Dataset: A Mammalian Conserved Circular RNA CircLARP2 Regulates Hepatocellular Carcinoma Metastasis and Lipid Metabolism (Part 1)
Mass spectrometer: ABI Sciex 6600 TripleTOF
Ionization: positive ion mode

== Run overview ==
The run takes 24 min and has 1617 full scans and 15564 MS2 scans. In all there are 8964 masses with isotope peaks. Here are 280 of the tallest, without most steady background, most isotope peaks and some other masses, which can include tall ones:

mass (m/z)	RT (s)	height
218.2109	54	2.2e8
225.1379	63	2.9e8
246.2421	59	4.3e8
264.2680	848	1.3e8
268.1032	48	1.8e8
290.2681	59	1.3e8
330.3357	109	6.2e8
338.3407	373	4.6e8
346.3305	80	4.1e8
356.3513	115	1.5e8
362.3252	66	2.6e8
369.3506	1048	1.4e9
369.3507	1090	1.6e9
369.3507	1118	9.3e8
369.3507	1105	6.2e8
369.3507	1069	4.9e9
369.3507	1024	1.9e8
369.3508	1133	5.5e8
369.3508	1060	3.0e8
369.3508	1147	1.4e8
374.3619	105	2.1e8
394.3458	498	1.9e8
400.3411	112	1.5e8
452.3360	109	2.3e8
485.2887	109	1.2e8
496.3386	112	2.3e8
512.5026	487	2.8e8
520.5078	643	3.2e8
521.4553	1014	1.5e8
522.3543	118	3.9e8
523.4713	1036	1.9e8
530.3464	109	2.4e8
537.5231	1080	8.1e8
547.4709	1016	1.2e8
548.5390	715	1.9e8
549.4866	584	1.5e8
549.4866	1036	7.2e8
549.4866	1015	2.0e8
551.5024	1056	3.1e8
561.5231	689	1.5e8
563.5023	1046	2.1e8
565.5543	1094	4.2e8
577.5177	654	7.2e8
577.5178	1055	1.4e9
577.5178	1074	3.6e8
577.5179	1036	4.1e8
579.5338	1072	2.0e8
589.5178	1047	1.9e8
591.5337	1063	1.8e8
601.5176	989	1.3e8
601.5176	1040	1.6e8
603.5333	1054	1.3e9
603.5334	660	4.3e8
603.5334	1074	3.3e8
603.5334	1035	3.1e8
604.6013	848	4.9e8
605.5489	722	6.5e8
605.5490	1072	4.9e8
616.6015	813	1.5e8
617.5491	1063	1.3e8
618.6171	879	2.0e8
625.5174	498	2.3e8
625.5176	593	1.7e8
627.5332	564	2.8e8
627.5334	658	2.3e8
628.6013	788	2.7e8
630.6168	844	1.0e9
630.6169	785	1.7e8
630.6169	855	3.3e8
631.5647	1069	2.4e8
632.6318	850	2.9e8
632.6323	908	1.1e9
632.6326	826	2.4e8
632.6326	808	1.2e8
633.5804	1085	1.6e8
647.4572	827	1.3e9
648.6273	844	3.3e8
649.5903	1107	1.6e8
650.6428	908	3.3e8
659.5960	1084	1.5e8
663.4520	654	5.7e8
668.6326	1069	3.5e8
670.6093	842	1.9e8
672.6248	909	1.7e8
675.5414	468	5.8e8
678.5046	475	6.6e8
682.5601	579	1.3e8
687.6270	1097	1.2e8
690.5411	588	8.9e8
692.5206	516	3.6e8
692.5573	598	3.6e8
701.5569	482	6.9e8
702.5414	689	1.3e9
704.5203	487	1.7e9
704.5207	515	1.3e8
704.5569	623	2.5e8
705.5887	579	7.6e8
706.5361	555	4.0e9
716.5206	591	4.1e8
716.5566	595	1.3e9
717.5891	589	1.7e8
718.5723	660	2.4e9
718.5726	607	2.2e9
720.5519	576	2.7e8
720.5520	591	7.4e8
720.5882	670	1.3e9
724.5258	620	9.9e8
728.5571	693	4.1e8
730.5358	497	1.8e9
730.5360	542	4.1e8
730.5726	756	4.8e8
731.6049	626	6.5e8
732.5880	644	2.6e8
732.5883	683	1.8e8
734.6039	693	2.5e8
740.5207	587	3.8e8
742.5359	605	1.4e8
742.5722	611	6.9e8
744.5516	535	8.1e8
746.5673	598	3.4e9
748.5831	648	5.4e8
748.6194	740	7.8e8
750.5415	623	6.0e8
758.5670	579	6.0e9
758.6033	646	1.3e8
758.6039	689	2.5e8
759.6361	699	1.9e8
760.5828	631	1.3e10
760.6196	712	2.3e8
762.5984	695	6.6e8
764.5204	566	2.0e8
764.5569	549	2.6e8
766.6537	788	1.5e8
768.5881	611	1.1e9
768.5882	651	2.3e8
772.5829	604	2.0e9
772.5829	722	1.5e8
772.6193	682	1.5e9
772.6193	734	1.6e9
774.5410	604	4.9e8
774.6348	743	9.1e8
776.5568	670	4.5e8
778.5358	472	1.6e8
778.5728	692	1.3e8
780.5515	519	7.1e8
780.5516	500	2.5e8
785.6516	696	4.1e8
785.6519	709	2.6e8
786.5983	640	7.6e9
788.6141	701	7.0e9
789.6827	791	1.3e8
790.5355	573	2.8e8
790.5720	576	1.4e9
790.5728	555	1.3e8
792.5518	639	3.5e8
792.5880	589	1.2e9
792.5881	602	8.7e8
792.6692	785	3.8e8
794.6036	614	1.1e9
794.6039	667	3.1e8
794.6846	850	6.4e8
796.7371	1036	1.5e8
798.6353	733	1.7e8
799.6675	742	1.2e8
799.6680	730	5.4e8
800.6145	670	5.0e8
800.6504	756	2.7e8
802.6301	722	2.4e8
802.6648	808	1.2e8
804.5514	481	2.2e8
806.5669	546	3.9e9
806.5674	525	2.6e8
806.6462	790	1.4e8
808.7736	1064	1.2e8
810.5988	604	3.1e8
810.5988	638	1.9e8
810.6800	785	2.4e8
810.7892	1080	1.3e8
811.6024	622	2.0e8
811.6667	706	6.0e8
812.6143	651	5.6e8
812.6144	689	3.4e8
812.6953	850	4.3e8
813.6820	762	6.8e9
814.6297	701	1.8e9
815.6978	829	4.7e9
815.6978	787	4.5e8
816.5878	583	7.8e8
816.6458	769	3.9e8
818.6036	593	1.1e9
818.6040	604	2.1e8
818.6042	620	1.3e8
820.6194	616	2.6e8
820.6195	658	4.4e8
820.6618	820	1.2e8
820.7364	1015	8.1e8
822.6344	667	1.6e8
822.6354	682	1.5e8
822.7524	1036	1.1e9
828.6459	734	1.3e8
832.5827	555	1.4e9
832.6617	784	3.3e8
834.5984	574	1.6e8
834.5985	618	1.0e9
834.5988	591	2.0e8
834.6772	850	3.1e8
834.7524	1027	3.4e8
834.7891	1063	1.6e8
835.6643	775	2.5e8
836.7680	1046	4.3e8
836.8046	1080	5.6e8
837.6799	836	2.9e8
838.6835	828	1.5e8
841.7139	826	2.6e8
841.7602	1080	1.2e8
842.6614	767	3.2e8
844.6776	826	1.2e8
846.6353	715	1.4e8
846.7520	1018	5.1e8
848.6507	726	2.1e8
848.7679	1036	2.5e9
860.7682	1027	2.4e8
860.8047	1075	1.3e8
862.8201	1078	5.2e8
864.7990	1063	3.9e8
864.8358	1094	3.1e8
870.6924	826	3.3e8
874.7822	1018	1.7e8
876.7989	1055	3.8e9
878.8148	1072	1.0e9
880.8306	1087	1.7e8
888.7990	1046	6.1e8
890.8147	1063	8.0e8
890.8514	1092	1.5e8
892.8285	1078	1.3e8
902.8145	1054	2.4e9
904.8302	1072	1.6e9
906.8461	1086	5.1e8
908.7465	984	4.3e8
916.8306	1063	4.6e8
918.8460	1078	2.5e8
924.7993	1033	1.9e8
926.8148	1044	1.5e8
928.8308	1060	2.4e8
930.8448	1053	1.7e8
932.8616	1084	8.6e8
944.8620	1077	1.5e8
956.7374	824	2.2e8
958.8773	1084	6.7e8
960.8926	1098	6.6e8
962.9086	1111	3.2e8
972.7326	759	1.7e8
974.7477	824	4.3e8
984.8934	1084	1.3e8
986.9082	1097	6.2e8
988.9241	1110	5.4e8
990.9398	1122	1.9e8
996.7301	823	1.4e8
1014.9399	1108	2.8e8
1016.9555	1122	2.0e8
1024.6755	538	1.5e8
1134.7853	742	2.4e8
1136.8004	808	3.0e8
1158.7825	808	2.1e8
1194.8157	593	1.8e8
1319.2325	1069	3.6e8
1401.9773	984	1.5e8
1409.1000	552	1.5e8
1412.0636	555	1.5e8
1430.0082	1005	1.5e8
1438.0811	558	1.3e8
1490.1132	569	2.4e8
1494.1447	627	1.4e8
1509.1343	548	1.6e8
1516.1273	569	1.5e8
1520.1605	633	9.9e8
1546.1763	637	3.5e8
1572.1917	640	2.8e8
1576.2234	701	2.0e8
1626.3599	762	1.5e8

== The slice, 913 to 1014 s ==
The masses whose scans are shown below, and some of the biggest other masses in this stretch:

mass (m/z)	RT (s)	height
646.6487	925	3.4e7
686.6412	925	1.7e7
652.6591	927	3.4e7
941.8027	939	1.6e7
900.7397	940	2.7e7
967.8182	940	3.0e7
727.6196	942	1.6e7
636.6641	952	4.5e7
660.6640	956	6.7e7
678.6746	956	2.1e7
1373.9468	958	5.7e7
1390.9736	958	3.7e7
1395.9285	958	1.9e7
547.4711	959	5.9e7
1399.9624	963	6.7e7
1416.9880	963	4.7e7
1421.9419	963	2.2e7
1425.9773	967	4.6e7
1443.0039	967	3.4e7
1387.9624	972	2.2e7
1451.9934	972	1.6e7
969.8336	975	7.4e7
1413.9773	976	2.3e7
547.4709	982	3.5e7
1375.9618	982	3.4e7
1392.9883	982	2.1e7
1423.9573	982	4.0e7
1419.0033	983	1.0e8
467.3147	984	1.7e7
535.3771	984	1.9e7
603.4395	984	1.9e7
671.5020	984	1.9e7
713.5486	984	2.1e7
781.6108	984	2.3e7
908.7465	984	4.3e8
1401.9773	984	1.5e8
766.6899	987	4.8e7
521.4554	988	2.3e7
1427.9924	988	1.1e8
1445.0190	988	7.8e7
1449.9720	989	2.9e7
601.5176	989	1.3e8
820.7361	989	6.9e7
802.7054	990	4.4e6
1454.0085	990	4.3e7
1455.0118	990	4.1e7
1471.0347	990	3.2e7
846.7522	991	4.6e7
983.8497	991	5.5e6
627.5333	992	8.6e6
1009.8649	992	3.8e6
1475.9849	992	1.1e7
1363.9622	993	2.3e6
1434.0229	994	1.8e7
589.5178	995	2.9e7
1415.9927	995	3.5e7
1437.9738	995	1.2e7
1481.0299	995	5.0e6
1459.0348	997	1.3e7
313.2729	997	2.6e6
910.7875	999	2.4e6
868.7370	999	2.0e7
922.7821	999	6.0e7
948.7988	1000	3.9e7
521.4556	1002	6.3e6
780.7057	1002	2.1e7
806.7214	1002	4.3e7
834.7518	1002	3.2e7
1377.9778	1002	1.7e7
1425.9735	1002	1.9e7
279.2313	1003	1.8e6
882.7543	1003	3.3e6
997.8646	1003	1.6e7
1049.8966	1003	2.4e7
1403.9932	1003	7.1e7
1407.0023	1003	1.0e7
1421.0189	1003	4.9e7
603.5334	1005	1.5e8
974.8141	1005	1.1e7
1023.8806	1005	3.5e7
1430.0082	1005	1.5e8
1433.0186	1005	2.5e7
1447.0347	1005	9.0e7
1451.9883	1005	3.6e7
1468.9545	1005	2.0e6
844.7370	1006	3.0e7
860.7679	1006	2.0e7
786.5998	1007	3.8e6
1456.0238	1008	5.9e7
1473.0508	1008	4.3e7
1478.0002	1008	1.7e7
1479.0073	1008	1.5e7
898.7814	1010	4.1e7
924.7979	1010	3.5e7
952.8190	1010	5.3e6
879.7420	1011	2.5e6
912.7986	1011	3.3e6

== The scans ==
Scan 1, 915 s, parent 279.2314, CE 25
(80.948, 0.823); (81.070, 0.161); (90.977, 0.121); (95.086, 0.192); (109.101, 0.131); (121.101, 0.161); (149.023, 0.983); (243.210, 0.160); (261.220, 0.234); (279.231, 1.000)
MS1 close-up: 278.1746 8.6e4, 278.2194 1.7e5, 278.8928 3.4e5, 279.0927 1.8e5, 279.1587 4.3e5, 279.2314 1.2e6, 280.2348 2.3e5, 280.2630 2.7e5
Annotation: Composition C18H31O2+; not identified further.

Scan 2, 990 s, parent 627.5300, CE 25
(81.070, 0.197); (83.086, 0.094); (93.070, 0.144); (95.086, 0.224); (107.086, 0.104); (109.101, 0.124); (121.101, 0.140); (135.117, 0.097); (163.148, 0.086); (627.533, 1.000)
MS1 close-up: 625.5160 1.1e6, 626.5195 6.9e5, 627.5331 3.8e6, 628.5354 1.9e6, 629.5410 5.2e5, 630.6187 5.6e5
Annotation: By mass alone: 163.148 C12H19+, 135.117 C10H15+, 121.101 C9H13+, 109.101 C8H13+, 107.086 C8H11+, 95.086 C7H11+, 93.070 C7H9+, 83.086 C6H11+, 81.070 C6H9+. Formula: undetermined. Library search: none.

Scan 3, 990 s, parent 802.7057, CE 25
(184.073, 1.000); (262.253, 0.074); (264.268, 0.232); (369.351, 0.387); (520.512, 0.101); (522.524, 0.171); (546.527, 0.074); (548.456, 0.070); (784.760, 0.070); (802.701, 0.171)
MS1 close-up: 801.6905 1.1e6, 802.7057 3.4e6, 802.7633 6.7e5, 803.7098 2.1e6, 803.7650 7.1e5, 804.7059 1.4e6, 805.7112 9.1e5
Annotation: Formula: undetermined. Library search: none.

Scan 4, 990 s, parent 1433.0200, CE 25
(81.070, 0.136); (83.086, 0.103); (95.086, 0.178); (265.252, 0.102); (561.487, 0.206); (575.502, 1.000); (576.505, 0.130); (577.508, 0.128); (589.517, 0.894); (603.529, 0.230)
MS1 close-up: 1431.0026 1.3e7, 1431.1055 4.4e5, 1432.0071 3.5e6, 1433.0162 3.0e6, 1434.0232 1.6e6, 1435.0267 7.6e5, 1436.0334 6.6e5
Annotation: By mass alone: 95.086 C7H11+, 83.086 C6H11+, 81.070 C6H9+. Formula: undetermined. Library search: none.

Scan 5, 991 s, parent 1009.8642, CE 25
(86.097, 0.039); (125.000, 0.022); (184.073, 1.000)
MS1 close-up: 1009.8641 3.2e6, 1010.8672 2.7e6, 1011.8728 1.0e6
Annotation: Tentative composition C60H118N2O7P+. Confidence 0.83.
Assigned peaks: 184.073: C5H15NO4P+

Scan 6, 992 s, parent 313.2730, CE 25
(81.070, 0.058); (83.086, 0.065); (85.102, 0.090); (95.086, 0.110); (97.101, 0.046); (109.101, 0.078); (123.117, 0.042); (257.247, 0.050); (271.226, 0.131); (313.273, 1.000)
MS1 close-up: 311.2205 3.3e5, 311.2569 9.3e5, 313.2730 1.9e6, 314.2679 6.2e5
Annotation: Composition C19H37O3+; not identified further. May be an in-source fragment. Confidence 1.00.
Assigned peaks: 81.070: C6H9+; 83.086: C6H11+; 85.102: C6H13+; 95.086: C7H11+; 97.101: C7H13+; 109.101: C8H13+; 123.117: C9H15+; 257.247: C16H33O2+; 313.273: C19H37O3+ (precursor)

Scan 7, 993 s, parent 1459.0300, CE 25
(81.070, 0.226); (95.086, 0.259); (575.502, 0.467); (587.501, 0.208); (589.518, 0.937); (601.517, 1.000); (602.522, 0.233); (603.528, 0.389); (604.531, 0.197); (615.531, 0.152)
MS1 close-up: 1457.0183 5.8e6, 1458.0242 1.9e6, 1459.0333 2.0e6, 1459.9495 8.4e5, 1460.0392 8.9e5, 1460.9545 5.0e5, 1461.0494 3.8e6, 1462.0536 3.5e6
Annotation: By mass alone: 95.086 C7H11+, 81.070 C6H9+. Formula: undetermined. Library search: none.

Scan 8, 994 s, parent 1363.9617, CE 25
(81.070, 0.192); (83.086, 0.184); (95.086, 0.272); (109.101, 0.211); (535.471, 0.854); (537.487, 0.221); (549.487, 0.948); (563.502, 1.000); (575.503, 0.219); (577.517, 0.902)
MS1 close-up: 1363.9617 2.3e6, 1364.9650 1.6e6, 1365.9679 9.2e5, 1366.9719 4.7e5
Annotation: By mass alone: 109.101 C8H13+, 95.086 C7H11+, 83.086 C6H11+, 81.070 C6H9+. Formula: undetermined. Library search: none.

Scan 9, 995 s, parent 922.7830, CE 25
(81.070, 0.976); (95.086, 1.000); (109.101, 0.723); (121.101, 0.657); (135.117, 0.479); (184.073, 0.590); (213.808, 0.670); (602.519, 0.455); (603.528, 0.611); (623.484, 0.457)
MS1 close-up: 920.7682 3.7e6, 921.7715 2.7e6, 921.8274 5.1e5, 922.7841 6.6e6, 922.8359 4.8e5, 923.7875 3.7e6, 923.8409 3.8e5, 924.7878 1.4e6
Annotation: By mass alone: 135.117 C10H15+, 121.101 C9H13+, 109.101 C8H13+, 95.086 C7H11+, 81.070 C6H9+. Formula: undetermined. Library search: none. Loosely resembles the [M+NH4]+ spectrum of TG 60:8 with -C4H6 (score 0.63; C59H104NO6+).

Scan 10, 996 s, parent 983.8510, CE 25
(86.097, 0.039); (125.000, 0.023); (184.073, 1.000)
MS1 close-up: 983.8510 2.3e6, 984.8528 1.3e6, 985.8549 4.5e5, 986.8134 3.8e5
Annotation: [M+H]+ of C58H115N2O7P; a weak lead is CCCCCCCCCCCC=CC(OC(=O)CCCCCCCCCCCCCCCC)C(COP(=O)([O-])OCC[N+](C)(C)C)NC(=O)CCCCCCCCCCCCCCCCCCC or something close to it. Confidence 0.51. Likely class: Sphingolipids.
Assigned peaks: 184.073: C5H15NO4P+

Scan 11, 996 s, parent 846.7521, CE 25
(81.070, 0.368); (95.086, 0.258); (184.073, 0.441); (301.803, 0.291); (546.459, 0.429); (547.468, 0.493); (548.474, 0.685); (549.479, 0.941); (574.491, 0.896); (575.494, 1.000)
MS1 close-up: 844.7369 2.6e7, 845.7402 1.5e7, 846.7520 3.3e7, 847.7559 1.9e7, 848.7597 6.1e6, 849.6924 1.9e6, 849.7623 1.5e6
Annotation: By mass alone: 95.086 C7H11+, 81.070 C6H9+. Formula: undetermined. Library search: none.

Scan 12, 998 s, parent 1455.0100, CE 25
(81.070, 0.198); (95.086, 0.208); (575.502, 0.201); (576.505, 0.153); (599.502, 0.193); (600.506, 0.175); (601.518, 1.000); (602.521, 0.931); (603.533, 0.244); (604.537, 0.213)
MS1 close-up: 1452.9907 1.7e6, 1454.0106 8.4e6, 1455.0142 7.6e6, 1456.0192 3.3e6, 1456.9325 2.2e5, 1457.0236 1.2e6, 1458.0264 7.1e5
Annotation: Composition C81H147O17P2+; not identified further. What was isolated is the M+1 isotope of that ion.

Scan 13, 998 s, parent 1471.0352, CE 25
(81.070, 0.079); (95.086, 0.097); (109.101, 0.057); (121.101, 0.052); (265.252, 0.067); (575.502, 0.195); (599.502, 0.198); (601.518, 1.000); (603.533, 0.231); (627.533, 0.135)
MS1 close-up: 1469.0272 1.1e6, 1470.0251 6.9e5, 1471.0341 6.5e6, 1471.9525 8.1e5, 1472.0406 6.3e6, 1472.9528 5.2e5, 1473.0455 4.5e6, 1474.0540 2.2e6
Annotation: Composition C81H150NO17P2+; not identified further. Some main peaks are unassigned, so the spectrum may be mixed.

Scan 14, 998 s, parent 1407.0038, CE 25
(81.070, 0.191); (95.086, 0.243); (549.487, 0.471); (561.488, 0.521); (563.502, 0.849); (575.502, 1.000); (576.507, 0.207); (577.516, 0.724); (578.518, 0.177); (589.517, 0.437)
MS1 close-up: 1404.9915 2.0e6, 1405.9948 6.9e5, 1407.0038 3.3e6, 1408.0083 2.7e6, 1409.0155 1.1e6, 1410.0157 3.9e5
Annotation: By mass alone: 95.086 C7H11+, 81.070 C6H9+. Formula: undetermined. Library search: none.

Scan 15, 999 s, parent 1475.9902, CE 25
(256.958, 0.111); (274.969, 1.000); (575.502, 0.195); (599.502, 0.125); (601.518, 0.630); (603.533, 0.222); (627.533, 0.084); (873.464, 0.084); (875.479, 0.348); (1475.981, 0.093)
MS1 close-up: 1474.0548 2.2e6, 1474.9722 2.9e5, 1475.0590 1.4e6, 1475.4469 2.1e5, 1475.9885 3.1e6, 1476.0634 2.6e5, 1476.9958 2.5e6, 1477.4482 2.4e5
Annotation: Comes out with scan 13, and together they fit one molecule, C81H146O17P2, as [M+NH4]+ there and [M+Na]+ here. So this ion is probably C81H146NaO17P2+.

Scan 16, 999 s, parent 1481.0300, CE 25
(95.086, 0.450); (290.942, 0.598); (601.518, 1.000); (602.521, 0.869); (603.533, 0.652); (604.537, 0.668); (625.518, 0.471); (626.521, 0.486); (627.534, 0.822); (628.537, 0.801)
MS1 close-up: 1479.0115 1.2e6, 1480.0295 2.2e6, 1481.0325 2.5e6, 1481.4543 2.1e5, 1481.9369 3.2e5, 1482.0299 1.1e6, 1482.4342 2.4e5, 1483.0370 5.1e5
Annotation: Tentative composition C81H150NaO17P2+. What was isolated is the M+1 isotope of that ion.

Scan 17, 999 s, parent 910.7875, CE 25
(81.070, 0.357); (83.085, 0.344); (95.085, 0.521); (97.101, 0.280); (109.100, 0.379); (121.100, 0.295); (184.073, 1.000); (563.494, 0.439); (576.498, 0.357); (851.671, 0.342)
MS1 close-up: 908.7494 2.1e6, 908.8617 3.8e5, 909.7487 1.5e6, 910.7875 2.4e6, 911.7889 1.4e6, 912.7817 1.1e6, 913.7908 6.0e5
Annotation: By mass alone: 97.101 C7H13+, 83.085 C6H11+, 81.070 C6H9+. Formula: undetermined. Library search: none.

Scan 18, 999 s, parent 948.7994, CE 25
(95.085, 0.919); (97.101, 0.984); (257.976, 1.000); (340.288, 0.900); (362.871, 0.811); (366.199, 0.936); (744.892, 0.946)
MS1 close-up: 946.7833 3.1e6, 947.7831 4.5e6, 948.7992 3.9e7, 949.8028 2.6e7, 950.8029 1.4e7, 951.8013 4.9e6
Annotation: Tentative composition C61H106NO6+.

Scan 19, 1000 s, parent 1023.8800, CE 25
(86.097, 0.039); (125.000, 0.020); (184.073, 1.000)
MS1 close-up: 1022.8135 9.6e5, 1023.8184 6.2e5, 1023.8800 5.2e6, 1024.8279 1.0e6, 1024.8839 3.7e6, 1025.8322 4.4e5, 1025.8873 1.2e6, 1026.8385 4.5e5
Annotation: [M+H]+ of C61H119N2O7P; a weak lead is CCCCCCCCC=CCCCCCC(=O)NC(COP(=O)([O-])OCC[N+](C)(C)C)C(C=CCCCCCCCCCCC)OC(=O)CCCCCCCCCCCCCCCCCCCCCCC or something close to it. Confidence 0.51.
Assigned peaks: 184.073: C5H15NO4P+

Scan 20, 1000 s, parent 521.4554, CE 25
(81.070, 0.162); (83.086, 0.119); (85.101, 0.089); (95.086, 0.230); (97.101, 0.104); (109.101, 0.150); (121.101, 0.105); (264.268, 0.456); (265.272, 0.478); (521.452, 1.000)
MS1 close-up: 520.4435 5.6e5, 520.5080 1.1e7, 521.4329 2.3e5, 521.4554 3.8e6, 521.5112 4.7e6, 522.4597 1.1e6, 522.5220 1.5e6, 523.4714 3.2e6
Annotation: By mass alone: 121.101 C9H13+, 109.101 C8H13+, 97.101 C7H13+, 95.086 C7H11+, 85.101 C6H13+, 83.086 C6H11+, 81.070 C6H9+. Formula: undetermined. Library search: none. The spectrum may be mixed.

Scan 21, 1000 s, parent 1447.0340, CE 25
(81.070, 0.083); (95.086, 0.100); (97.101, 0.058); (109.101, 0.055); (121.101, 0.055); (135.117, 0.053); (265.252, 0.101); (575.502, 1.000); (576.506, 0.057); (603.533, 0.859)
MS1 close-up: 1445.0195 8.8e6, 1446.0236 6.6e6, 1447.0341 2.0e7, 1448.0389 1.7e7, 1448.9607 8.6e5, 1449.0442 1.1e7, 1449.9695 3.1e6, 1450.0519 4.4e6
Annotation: Composition C79H150NO17P2+; not identified further. Some main peaks are unassigned, so the spectrum may be mixed.

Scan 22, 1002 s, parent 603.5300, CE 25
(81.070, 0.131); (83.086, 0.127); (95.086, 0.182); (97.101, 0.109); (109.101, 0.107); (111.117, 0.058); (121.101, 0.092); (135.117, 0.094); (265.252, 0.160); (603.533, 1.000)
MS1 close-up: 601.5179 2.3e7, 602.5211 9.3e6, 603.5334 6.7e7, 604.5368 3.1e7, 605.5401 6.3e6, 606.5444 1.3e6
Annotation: By mass alone: 135.117 C10H15+, 121.101 C9H13+, 111.117 C8H15+, 109.101 C8H13+, 97.101 C7H13+, 95.086 C7H11+, 83.086 C6H11+, 81.070 C6H9+. Formula: undetermined. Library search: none.

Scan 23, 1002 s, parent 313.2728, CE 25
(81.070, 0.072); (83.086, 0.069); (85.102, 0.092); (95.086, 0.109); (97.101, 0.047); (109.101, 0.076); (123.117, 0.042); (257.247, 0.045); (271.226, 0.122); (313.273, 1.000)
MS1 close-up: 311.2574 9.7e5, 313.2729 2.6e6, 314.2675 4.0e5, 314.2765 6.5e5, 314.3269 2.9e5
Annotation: Composition C19H37O3+; not identified further. May be an in-source fragment. Confidence 1.00.
Assigned peaks: 81.070: C6H9+; 83.086: C6H11+; 85.102: C6H13+; 95.086: C7H11+; 97.101: C7H13+; 109.101: C8H13+; 123.117: C9H15+; 257.247: C16H33O2+; 313.273: C19H37O3+ (precursor)

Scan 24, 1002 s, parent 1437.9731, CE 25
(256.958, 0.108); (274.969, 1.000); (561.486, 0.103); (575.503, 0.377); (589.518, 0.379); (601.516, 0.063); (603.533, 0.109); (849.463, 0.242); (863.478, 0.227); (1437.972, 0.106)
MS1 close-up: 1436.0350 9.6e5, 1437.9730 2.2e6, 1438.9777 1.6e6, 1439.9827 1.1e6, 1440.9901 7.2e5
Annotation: Formula: undetermined. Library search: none.

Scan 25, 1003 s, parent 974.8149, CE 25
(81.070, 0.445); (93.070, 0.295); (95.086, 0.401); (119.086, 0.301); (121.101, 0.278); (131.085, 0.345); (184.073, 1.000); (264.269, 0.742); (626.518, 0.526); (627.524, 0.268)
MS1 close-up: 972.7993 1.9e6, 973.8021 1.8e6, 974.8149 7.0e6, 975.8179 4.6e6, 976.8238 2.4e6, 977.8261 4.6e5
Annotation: By mass alone: 121.101 C9H13+, 119.086 C9H11+, 95.086 C7H11+, 93.070 C7H9+, 81.070 C6H9+. Formula: undetermined. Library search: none.

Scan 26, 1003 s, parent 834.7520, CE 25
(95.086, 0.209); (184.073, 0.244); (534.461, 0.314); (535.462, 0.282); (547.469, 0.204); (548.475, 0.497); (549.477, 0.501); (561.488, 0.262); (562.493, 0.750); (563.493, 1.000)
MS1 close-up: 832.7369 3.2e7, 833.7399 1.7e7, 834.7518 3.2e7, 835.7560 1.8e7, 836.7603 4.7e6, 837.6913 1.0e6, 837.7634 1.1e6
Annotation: Tentative composition C52H100NO6+. Confidence 0.86.
Assigned peaks: 95.086: C7H11+; 549.477: C34H63NO4+•; 561.488: C36H65O4+; 563.493: C35H65NO4+•

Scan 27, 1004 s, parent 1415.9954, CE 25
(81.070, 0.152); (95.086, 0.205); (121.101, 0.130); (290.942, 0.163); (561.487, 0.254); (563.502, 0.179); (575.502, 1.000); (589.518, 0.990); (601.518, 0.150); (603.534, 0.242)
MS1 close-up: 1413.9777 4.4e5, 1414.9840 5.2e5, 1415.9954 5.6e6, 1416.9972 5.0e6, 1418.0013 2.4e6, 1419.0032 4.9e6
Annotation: By mass alone: 121.101 C9H13+, 95.086 C7H11+, 81.070 C6H9+. Formula: undetermined. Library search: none.

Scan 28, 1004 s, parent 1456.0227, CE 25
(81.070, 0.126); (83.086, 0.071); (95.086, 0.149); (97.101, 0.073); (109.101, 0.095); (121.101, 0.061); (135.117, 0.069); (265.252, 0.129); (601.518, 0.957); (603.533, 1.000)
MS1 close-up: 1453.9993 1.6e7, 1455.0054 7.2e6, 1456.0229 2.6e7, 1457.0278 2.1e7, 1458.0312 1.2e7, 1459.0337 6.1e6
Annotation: Composition C81H149O17P2+; not identified further. Some main peaks are unassigned, so the spectrum may be mixed.

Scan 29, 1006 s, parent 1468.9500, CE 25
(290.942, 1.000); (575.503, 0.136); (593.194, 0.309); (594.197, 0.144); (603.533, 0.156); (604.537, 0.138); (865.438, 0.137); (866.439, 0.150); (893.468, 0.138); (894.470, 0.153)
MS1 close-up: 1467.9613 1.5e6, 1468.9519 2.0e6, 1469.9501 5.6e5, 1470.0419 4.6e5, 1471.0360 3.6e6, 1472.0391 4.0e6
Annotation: Formula: undetermined. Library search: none.

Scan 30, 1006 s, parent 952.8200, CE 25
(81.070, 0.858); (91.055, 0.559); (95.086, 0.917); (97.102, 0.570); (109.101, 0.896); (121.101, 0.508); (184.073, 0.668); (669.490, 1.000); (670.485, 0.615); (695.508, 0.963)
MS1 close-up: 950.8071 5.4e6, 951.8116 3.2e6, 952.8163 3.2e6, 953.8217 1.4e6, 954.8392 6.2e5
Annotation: By mass alone: 121.101 C9H13+, 109.101 C8H13+, 97.102 C7H13+, 95.086 C7H11+, 91.055 C7H7+. Formula: undetermined. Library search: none.

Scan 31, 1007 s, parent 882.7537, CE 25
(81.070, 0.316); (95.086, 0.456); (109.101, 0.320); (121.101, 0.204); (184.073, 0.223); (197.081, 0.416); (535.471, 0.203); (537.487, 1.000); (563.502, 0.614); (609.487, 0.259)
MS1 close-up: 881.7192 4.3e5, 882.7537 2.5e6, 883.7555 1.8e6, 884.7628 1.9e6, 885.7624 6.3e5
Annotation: Tentative composition C56H100NO6+.
Assigned peaks: 81.070: C6H9+; 95.086: C7H11+; 109.101: C8H13+; 121.101: C9H13+; 197.081: C10H13O4+; 535.471: C34H63O4+; 537.487: C34H65O4+; 563.502: C36H67O4+; 609.487: C40H65O4+

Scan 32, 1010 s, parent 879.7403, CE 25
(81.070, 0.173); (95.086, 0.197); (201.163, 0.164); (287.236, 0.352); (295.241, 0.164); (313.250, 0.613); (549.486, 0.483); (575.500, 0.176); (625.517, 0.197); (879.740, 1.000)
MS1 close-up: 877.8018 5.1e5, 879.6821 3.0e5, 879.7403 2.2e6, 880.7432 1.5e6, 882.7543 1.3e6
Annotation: By mass alone: 95.086 C7H11+, 81.070 C6H9+. Formula: undetermined. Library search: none.

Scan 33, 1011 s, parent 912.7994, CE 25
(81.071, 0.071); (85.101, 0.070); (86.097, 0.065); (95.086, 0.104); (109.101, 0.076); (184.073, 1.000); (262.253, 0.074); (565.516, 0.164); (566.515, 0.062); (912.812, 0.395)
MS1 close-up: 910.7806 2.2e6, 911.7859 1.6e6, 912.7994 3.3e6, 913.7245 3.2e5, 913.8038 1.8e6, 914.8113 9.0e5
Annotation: By mass alone: 109.101 C8H13+, 95.086 C7H11+, 86.097 C5H12N+, 85.101 C6H13+. Formula: undetermined. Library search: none.

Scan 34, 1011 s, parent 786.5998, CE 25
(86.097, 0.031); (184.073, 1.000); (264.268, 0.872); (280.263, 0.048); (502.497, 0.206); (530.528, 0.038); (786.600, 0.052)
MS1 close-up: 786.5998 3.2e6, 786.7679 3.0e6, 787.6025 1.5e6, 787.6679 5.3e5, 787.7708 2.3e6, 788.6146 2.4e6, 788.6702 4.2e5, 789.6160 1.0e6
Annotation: PC 36:2, C44H84NO8P, [M+H]+; phosphatidylcholine by its class-specific fragments. Only the total of carbons and double bonds is known.
Assigned peaks: 184.073: C5H15NO4P+; 264.268: C18H34N+; 280.263: C18H34NO+; 502.497: C34H64NO+; 786.600: C44H85NO8P+ (precursor)

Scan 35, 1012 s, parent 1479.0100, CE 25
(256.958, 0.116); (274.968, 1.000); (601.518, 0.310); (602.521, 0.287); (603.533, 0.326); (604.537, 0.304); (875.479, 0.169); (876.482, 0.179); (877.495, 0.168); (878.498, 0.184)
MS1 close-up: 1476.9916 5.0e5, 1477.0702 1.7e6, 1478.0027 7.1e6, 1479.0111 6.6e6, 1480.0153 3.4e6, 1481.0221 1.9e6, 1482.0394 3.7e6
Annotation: Tentative composition C81H148NaO17P2+. What was isolated is the M+1 isotope of that ion.

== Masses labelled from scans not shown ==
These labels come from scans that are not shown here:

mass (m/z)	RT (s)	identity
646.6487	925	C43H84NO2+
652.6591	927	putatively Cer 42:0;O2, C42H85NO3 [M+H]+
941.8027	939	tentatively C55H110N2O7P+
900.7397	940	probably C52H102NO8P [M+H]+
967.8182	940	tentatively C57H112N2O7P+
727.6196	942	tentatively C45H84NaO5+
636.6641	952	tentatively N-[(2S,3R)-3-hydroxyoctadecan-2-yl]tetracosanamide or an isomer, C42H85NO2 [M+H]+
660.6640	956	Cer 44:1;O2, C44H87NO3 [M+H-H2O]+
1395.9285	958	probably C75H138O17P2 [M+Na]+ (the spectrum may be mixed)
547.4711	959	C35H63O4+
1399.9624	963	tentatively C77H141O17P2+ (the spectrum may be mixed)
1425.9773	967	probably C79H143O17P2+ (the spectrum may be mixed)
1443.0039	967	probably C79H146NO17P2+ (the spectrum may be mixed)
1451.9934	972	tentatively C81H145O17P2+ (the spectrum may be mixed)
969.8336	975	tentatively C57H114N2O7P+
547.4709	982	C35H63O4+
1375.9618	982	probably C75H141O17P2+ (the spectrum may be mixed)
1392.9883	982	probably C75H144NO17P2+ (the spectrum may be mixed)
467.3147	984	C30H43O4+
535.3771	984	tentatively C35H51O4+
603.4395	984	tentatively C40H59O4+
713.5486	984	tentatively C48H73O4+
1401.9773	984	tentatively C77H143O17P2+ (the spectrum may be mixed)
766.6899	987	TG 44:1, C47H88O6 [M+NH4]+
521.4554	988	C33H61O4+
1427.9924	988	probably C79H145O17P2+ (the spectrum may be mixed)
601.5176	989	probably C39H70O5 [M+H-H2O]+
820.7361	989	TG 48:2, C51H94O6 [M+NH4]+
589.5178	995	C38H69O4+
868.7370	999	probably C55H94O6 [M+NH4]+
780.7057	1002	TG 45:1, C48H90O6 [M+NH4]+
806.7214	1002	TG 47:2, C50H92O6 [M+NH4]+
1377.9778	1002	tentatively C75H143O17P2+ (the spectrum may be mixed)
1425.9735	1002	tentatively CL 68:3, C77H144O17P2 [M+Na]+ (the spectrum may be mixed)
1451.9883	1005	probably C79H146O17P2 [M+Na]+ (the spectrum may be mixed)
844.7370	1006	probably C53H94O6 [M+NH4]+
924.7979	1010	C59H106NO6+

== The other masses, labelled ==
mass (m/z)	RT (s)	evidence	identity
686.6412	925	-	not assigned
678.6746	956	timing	probably [M+H]+ of the molecule that gives 660.6640 (Cer 44:1;O2)
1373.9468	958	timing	probably [M+H]+ of the molecule that gives 1395.9285 (C75H138O17P2)
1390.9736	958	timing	probably [M+NH4]+ of the molecule that gives 1395.9285 (C75H138O17P2)
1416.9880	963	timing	probably [M+NH4]+ of the molecule that gives 1399.9624 (tentatively C77H140O17P2)
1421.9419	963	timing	probably [M+Na]+ of the molecule that gives 1399.9624 (tentatively C77H140O17P2)
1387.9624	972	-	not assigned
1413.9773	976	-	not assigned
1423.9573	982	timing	probably [M+Na]+ of the molecule that gives 1401.9773 (tentatively C77H142O17P2)
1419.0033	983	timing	probably [M+NH4]+ of the molecule that gives 1401.9773 (tentatively C77H142O17P2)
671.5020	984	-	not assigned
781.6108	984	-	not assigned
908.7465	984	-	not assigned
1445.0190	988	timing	probably [M+NH4]+ of the molecule that gives 1427.9924 (C79H144O17P2)
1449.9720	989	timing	probably [M+Na]+ of the molecule that gives 1427.9924 (C79H144O17P2)
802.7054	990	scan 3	not assigned
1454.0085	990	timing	probably [M+H]+ of the molecule that gives 1471.0347 (C81H146O17P2)
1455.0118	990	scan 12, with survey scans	probably an isotope peak of 1454.0085
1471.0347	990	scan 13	probably C81H150NO17P2+ (the spectrum may be mixed), which with 1454.0085 and 1475.9849 fits [M+NH4]+ of C81H146O17P2
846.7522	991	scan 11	not assigned
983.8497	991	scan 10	tentatively CCCCCCCCCCCC=CC(OC(=O)CCCCCCCCCCCCCCCC)C(COP(=O)([O-])OCC[N+](C)(C)C)NC(=O)CCCCCCCCCCCCCCCCCCC or an isomer, C58H115N2O7P [M+H]+
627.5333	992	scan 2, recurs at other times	not assigned (perhaps background, or a peak's tail)
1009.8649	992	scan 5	tentatively C60H118N2O7P+
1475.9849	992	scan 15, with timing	probably [M+Na]+ of the molecule that gives 1471.0347 (C81H146O17P2)
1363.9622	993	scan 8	not assigned
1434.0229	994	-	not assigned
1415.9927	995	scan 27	not assigned
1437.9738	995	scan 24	not assigned
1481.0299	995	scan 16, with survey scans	probably an isotope peak of 1480.0256
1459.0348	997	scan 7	not assigned
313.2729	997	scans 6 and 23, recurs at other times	C19H37O3+ (perhaps background, or a peak's tail)
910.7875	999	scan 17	not assigned
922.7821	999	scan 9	not assigned
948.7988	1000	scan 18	tentatively C61H106NO6+
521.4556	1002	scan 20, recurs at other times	not assigned (perhaps background, or a peak's tail)
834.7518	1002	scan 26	tentatively C52H100NO6+
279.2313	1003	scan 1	probably C18H31O2+
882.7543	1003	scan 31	tentatively C56H100NO6+
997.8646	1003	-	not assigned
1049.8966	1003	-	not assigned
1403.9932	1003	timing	probably [M+H]+ of the molecule that gives 1425.9735 (tentatively CL 68:3)
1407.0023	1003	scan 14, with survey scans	probably an isotope peak of 1403.9932
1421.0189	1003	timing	probably [M+NH4]+ of the molecule that gives 1425.9735 (tentatively CL 68:3)
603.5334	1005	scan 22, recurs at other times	not assigned (perhaps background, or a peak's tail)
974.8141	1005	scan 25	not assigned
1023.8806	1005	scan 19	tentatively CCCCCCCCC=CCCCCCC(=O)NC(COP(=O)([O-])OCC[N+](C)(C)C)C(C=CCCCCCCCCCCC)OC(=O)CCCCCCCCCCCCCCCCCCCCCCC or an isomer, C61H119N2O7P [M+H]+
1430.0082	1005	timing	probably [M+H]+ of the molecule that gives 1451.9883 (C79H146O17P2)
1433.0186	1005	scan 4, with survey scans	probably an isotope peak of 1430.0082
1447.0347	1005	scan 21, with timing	probably [M+NH4]+ of the molecule that gives 1451.9883 (C79H146O17P2)
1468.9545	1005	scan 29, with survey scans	probably an isotope peak of 1467.9565
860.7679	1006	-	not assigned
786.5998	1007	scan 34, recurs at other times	PC 36:2, C44H84NO8P [M+H]+ (perhaps background, or a peak's tail)
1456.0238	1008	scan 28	probably C81H149O17P2+ (the spectrum may be mixed), which with 1478.0002 and 1473.0508 fits [M+H]+ of C81H148O17P2
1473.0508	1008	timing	probably [M+NH4]+ of the molecule that gives 1456.0238 (C81H148O17P2)
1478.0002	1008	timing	probably [M+Na]+ of the molecule that gives 1456.0238 (C81H148O17P2)
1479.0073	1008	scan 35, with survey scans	probably an isotope peak of 1478.0002
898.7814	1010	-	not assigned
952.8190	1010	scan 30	not assigned
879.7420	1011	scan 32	not assigned
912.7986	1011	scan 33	not assigned

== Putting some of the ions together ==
- At 956 s, 2 masses probably come from one molecule, Cer 44:1;O2 (C44H87NO3): 660.6640 [M+H-H2O]+ and 678.6746 [M+H]+.
- At 958 s, 3 masses probably come from one molecule, C75H138O17P2: 1395.9285 [M+Na]+, 1373.9468 [M+H]+ and 1390.9736 [M+NH4]+.
- At 963 s, 3 masses probably come from one molecule, C77H140O17P2: 1399.9624 [M+H]+, 1421.9419 [M+Na]+ and 1416.9880 [M+NH4]+.
- At 984 s, 3 masses probably come from one molecule, C77H142O17P2: 1401.9773 [M+H]+, 1423.9573 [M+Na]+ and 1419.0033 [M+NH4]+.
- At 988 s, 3 masses probably come from one molecule, C79H144O17P2: 1427.9924 [M+H]+, 1449.9720 [M+Na]+ and 1445.0190 [M+NH4]+.
- At 990 s, 3 masses probably come from one molecule, C81H146O17P2: 1471.0347 [M+NH4]+, 1454.0085 [M+H]+ and 1475.9849 [M+Na]+.
- At 1002 s, 3 masses probably come from one molecule, tentatively CL 68:3 (C77H144O17P2): 1425.9735 [M+Na]+, 1403.9932 [M+H]+ and 1421.0189 [M+NH4]+.
- At 1005 s, 3 masses probably come from one molecule, C79H146O17P2: 1451.9883 [M+Na]+, 1430.0082 [M+H]+ and 1447.0347 [M+NH4]+.
- At 1008 s, 3 masses probably come from one molecule, C81H148O17P2: 1456.0238 [M+H]+, 1478.0002 [M+Na]+ and 1473.0508 [M+NH4]+.